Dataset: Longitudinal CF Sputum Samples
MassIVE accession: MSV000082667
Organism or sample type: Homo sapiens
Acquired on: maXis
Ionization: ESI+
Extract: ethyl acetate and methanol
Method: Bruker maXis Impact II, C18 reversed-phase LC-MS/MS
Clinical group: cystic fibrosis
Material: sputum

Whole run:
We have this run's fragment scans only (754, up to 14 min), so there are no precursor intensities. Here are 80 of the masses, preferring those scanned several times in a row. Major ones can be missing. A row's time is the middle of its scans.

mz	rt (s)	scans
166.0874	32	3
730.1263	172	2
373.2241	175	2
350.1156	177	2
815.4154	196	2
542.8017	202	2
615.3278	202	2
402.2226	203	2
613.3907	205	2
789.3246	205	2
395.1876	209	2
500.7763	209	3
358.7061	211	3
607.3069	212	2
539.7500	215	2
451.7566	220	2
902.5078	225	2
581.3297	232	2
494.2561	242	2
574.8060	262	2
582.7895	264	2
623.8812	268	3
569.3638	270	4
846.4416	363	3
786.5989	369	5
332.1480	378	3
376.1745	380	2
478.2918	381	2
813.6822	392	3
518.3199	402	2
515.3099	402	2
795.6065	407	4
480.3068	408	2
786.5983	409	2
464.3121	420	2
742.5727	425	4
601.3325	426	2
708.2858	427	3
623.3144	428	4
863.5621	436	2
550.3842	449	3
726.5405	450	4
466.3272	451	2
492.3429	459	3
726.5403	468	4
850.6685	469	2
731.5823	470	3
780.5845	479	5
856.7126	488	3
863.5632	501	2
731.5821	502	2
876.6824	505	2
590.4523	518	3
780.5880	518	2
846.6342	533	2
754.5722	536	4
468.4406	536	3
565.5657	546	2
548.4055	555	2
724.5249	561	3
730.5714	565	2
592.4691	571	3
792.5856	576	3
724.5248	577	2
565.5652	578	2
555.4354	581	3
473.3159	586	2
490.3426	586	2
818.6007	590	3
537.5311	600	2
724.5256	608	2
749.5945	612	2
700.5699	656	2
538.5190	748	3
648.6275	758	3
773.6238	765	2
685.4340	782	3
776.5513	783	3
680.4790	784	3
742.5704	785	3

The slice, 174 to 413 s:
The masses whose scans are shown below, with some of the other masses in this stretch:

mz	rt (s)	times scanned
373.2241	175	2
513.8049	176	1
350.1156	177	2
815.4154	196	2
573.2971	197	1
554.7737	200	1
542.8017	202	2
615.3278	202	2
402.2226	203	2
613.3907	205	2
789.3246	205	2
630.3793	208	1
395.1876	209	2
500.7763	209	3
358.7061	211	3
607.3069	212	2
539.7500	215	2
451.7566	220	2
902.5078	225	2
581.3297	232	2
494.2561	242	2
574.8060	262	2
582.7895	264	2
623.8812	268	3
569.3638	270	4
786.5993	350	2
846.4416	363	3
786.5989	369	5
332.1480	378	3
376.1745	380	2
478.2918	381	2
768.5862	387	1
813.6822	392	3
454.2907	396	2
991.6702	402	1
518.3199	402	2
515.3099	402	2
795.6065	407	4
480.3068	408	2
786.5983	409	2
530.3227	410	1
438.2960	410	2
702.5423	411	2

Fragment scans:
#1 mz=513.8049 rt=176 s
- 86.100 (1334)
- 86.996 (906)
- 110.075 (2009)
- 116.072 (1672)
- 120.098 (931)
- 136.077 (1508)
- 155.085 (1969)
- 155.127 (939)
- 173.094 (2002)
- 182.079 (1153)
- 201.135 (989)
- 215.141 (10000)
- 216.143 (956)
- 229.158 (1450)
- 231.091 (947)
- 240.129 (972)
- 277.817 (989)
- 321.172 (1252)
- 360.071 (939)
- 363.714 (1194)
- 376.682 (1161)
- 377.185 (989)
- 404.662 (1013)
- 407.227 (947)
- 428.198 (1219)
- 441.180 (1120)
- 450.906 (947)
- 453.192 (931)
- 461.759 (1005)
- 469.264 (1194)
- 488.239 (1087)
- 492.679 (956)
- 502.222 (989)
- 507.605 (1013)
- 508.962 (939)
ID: Small ions: 155.085 C12H11+, 116.072 C5H10NO2+.

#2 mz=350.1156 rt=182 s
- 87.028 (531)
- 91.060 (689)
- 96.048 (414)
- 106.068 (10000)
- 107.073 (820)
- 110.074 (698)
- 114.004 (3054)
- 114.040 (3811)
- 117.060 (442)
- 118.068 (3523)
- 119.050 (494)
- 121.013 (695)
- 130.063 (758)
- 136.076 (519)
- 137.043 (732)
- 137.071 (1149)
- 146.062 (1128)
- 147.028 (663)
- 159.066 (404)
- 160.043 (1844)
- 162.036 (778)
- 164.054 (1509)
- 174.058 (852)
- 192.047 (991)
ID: Fragments: 160.043 C6H10NO2S+, 137.071 C7H9N2O+, 118.068 C5H12NS+, 106.068 C4H12NS+. [M+H]+ of C16H19N3O4S: Ampicillin, CC1(C)SC2C(NC(=O)C(N)c3ccccc3)C(=O)N2C1C(=O)O, or an isomer much like it.

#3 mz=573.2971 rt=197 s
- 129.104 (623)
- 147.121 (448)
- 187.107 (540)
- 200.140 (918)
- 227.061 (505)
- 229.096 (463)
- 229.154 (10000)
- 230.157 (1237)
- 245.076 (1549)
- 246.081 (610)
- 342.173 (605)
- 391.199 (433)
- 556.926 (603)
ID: Tentative composition C25H42N5O10+. The selected precursor is its M+1 isotope peak.

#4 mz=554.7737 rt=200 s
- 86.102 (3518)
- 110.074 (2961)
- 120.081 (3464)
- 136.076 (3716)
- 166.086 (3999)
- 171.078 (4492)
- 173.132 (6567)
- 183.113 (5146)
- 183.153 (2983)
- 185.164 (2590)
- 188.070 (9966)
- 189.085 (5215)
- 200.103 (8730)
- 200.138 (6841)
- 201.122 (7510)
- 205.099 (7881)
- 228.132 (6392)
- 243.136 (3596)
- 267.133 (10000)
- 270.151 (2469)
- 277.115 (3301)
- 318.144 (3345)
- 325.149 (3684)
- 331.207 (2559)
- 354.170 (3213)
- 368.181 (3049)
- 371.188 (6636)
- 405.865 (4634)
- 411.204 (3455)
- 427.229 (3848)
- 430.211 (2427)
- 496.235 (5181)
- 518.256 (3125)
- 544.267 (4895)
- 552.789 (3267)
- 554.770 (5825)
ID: Small ions: 173.132 C13H17+, 120.081 C8H10N+.

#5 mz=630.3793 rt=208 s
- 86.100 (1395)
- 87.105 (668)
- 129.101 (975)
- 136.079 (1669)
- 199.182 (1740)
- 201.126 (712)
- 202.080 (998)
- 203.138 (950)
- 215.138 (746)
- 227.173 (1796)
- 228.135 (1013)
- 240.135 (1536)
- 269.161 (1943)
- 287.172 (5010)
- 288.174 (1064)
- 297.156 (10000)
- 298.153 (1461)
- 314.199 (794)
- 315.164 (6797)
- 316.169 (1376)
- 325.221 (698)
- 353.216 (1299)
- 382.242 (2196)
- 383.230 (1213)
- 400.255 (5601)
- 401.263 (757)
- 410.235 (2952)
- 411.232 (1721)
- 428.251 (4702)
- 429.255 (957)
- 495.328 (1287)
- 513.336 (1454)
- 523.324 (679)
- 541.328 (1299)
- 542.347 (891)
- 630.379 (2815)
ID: Assigned ions: 513.336 C24H45N6O6+, 428.251 C19H34N5O6+, 298.153 C17H20N3O2+, 240.135 C11H18N3O3+. C28H52N7O9+; most likely C28H51N7O9 as [M+H]+. No structure assigned.

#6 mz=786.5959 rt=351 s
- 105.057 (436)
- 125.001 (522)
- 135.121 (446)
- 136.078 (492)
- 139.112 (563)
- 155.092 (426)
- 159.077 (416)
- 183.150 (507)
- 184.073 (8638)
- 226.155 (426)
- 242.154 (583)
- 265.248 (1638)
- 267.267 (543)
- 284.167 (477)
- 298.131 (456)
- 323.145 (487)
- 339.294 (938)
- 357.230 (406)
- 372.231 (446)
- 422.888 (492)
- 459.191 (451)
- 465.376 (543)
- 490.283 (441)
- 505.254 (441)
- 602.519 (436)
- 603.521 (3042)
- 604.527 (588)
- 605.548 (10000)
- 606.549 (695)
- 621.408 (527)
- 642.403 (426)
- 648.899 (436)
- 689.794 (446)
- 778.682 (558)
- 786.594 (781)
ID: Assigned ions: 605.548 C39H73O4+, 242.154 C16H20NO+. [M+H]+ of PC 36:2, C44H84NO8P (rule-based lipid annotation).

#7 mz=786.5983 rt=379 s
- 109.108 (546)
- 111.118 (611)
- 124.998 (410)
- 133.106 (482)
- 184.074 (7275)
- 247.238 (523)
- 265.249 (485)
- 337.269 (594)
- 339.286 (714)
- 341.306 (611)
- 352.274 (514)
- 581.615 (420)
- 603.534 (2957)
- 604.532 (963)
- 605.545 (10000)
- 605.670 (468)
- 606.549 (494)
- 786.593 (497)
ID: Fragment formulas: 604.532 C38H70NO4+, 603.534 C39H71O4+. phosphatidylcholine; PC 36:2; C44H84NO8P; [M+H]+.

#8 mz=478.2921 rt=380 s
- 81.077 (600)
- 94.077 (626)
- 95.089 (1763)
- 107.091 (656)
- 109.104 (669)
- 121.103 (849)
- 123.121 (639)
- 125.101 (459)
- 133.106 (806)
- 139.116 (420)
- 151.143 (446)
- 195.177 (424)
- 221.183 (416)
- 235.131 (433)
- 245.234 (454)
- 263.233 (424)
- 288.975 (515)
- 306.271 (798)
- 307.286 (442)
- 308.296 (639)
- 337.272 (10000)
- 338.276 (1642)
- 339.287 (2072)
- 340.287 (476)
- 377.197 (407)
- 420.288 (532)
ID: Fragments are those of a lysophosphatidylethanolamine. Mass fits LPE 18:2, C23H44NO7P, as [M+H]+. The chain is known only by its carbons and double bonds.

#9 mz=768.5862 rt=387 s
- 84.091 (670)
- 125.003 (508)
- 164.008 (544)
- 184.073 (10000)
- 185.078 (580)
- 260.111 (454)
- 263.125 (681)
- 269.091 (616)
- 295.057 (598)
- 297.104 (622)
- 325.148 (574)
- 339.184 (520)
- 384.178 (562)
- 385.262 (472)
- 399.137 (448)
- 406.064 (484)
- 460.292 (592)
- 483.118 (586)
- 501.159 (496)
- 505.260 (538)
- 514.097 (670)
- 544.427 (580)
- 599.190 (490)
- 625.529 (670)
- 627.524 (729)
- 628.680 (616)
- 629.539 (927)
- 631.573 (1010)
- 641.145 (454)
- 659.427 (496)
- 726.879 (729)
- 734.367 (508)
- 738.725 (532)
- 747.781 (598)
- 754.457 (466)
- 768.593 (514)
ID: Peaks explained: 625.529 C38H74O4P+, 269.091 C13H18O4P+, 263.125 C15H19O4+. Lipid: PC O-36:4 (C44H82NO7P, [M+H]+).

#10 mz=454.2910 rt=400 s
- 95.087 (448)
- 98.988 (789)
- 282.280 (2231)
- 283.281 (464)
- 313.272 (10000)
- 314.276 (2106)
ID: Fragments: 313.272 C19H37O3+, 282.280 C18H36NO+. LPE 16:0, C21H44NO7P, [M+H]+; lysophosphatidylethanolamine by its class-specific fragments.

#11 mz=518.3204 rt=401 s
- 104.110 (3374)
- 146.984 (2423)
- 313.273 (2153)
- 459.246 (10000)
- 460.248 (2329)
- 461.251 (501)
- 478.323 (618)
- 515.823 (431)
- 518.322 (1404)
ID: Assigned ions: 459.246 C21H41NaO7P+, 313.273 C19H37O3+, 146.984 C4H4O4P+. Lipid LPC 16:0 (C24H50NO7P, [M+Na]+); chains and positions are not fixed.

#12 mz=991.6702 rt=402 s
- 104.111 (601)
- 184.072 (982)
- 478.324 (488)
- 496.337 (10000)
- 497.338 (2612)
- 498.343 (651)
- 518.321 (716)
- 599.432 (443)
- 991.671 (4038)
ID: Appears at about the same time as scan 11, and the two masses fit one molecule, C24H50NO7P, as [M+Na]+ there and [2M+H]+ here. So this ion is probably C48H101N2O14P2+.

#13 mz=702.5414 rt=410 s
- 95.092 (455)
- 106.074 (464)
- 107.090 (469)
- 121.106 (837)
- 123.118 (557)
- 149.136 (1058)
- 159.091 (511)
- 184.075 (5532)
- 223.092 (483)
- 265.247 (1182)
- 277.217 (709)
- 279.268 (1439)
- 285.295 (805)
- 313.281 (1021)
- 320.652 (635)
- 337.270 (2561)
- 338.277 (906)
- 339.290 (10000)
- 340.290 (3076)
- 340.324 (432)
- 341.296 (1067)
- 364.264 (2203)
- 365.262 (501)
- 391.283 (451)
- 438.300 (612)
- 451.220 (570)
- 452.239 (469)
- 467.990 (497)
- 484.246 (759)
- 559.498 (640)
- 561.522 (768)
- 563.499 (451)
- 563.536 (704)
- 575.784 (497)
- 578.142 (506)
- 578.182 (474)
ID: Assigned ions: 339.290 C21H39O3+, 337.270 C21H37O3+. Composition C39H77NO7P+; not identified further.

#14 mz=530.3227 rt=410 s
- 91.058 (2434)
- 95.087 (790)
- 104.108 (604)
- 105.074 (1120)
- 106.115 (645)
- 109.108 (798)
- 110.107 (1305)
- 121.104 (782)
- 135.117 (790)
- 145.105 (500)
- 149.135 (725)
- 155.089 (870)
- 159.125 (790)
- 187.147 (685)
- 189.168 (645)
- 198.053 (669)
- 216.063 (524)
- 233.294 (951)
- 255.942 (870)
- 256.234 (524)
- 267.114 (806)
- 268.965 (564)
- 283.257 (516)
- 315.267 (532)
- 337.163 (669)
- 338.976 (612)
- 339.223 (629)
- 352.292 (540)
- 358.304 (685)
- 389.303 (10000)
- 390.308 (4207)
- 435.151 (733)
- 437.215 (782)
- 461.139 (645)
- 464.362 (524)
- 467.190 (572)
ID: Fragment formulas: 389.303 C25H41O3+, 187.147 C14H19+, 135.117 C10H15+. lysophosphatidylethanolamine; LPE 22:4; C27H48NO7P; [M+H]+. The chain is known only by its carbons and double bonds.

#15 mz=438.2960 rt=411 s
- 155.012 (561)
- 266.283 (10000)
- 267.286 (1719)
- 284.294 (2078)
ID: Assigned product ions: 284.294 C18H38NO+, 266.283 C18H36N+. LPE O-16:1, C21H44NO6P, [M+H]+ (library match). (ether lysophosphatidylethanolamine)

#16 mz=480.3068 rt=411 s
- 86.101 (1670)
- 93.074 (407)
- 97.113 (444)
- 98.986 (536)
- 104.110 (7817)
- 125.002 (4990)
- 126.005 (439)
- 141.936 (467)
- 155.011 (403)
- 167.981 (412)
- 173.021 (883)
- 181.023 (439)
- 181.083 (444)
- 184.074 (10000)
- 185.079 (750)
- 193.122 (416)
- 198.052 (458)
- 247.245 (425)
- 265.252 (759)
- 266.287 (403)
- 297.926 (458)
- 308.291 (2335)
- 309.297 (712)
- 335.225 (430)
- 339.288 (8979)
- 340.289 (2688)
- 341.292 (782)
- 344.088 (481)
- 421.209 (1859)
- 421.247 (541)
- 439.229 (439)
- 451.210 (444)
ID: Peaks explained: 339.288 C21H39O3+, 308.291 C20H38NO+, 265.252 C18H33O+, 198.052 C5H13NO5P+. Composition C23H47NO7P+; not identified further. Class: Glycerophospholipids.

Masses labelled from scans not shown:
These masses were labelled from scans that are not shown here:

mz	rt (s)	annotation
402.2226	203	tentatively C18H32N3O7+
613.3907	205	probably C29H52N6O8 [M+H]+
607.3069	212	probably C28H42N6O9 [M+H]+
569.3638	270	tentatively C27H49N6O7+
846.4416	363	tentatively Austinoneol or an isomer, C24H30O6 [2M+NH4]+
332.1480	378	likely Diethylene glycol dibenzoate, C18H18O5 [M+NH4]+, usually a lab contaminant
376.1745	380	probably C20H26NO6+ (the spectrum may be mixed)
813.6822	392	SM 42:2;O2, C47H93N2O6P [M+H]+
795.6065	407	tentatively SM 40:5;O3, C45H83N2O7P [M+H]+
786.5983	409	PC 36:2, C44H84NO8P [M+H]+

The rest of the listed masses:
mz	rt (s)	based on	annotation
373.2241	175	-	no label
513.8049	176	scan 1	no label
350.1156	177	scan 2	Ampicillin or an isomer, C16H19N3O4S [M+H]+
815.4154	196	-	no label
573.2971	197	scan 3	perhaps an isotope peak of C25H42N5O10+
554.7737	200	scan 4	no label
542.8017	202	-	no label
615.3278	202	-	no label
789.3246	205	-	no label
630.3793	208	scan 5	probably C28H51N7O9 [M+H]+
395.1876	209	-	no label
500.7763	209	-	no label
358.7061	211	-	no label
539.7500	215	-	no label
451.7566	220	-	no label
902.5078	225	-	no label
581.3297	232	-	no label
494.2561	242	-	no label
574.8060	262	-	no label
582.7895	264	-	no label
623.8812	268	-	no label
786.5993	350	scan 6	PC 36:2, C44H84NO8P [M+H]+
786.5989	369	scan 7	PC 36:2, C44H84NO8P [M+H]+
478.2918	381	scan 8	LPE 18:2, C23H44NO7P [M+H]+
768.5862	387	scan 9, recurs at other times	PC O-36:4, C44H82NO7P [M+H]+ (perhaps background, or a peak's tail)
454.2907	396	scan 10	LPE 16:0, C21H44NO7P [M+H]+
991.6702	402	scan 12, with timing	probably [2M+H]+ of the molecule that gives 518.3199 (LPC 16:0)
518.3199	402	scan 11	LPC 16:0, C24H50NO7P [M+Na]+
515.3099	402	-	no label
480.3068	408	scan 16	C23H47NO7P+
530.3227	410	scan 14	LPE 22:4, C27H48NO7P [M+H]+
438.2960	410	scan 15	putatively LPE O-16:1, C21H44NO6P [M+H]+
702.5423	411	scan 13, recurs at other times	C39H77NO7P+ (perhaps background, or a peak's tail)

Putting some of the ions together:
- At 402 s, 2 masses probably come from one molecule, LPC 16:0 (C24H50NO7P): 518.3199 [M+Na]+ and 991.6702 [2M+H]+.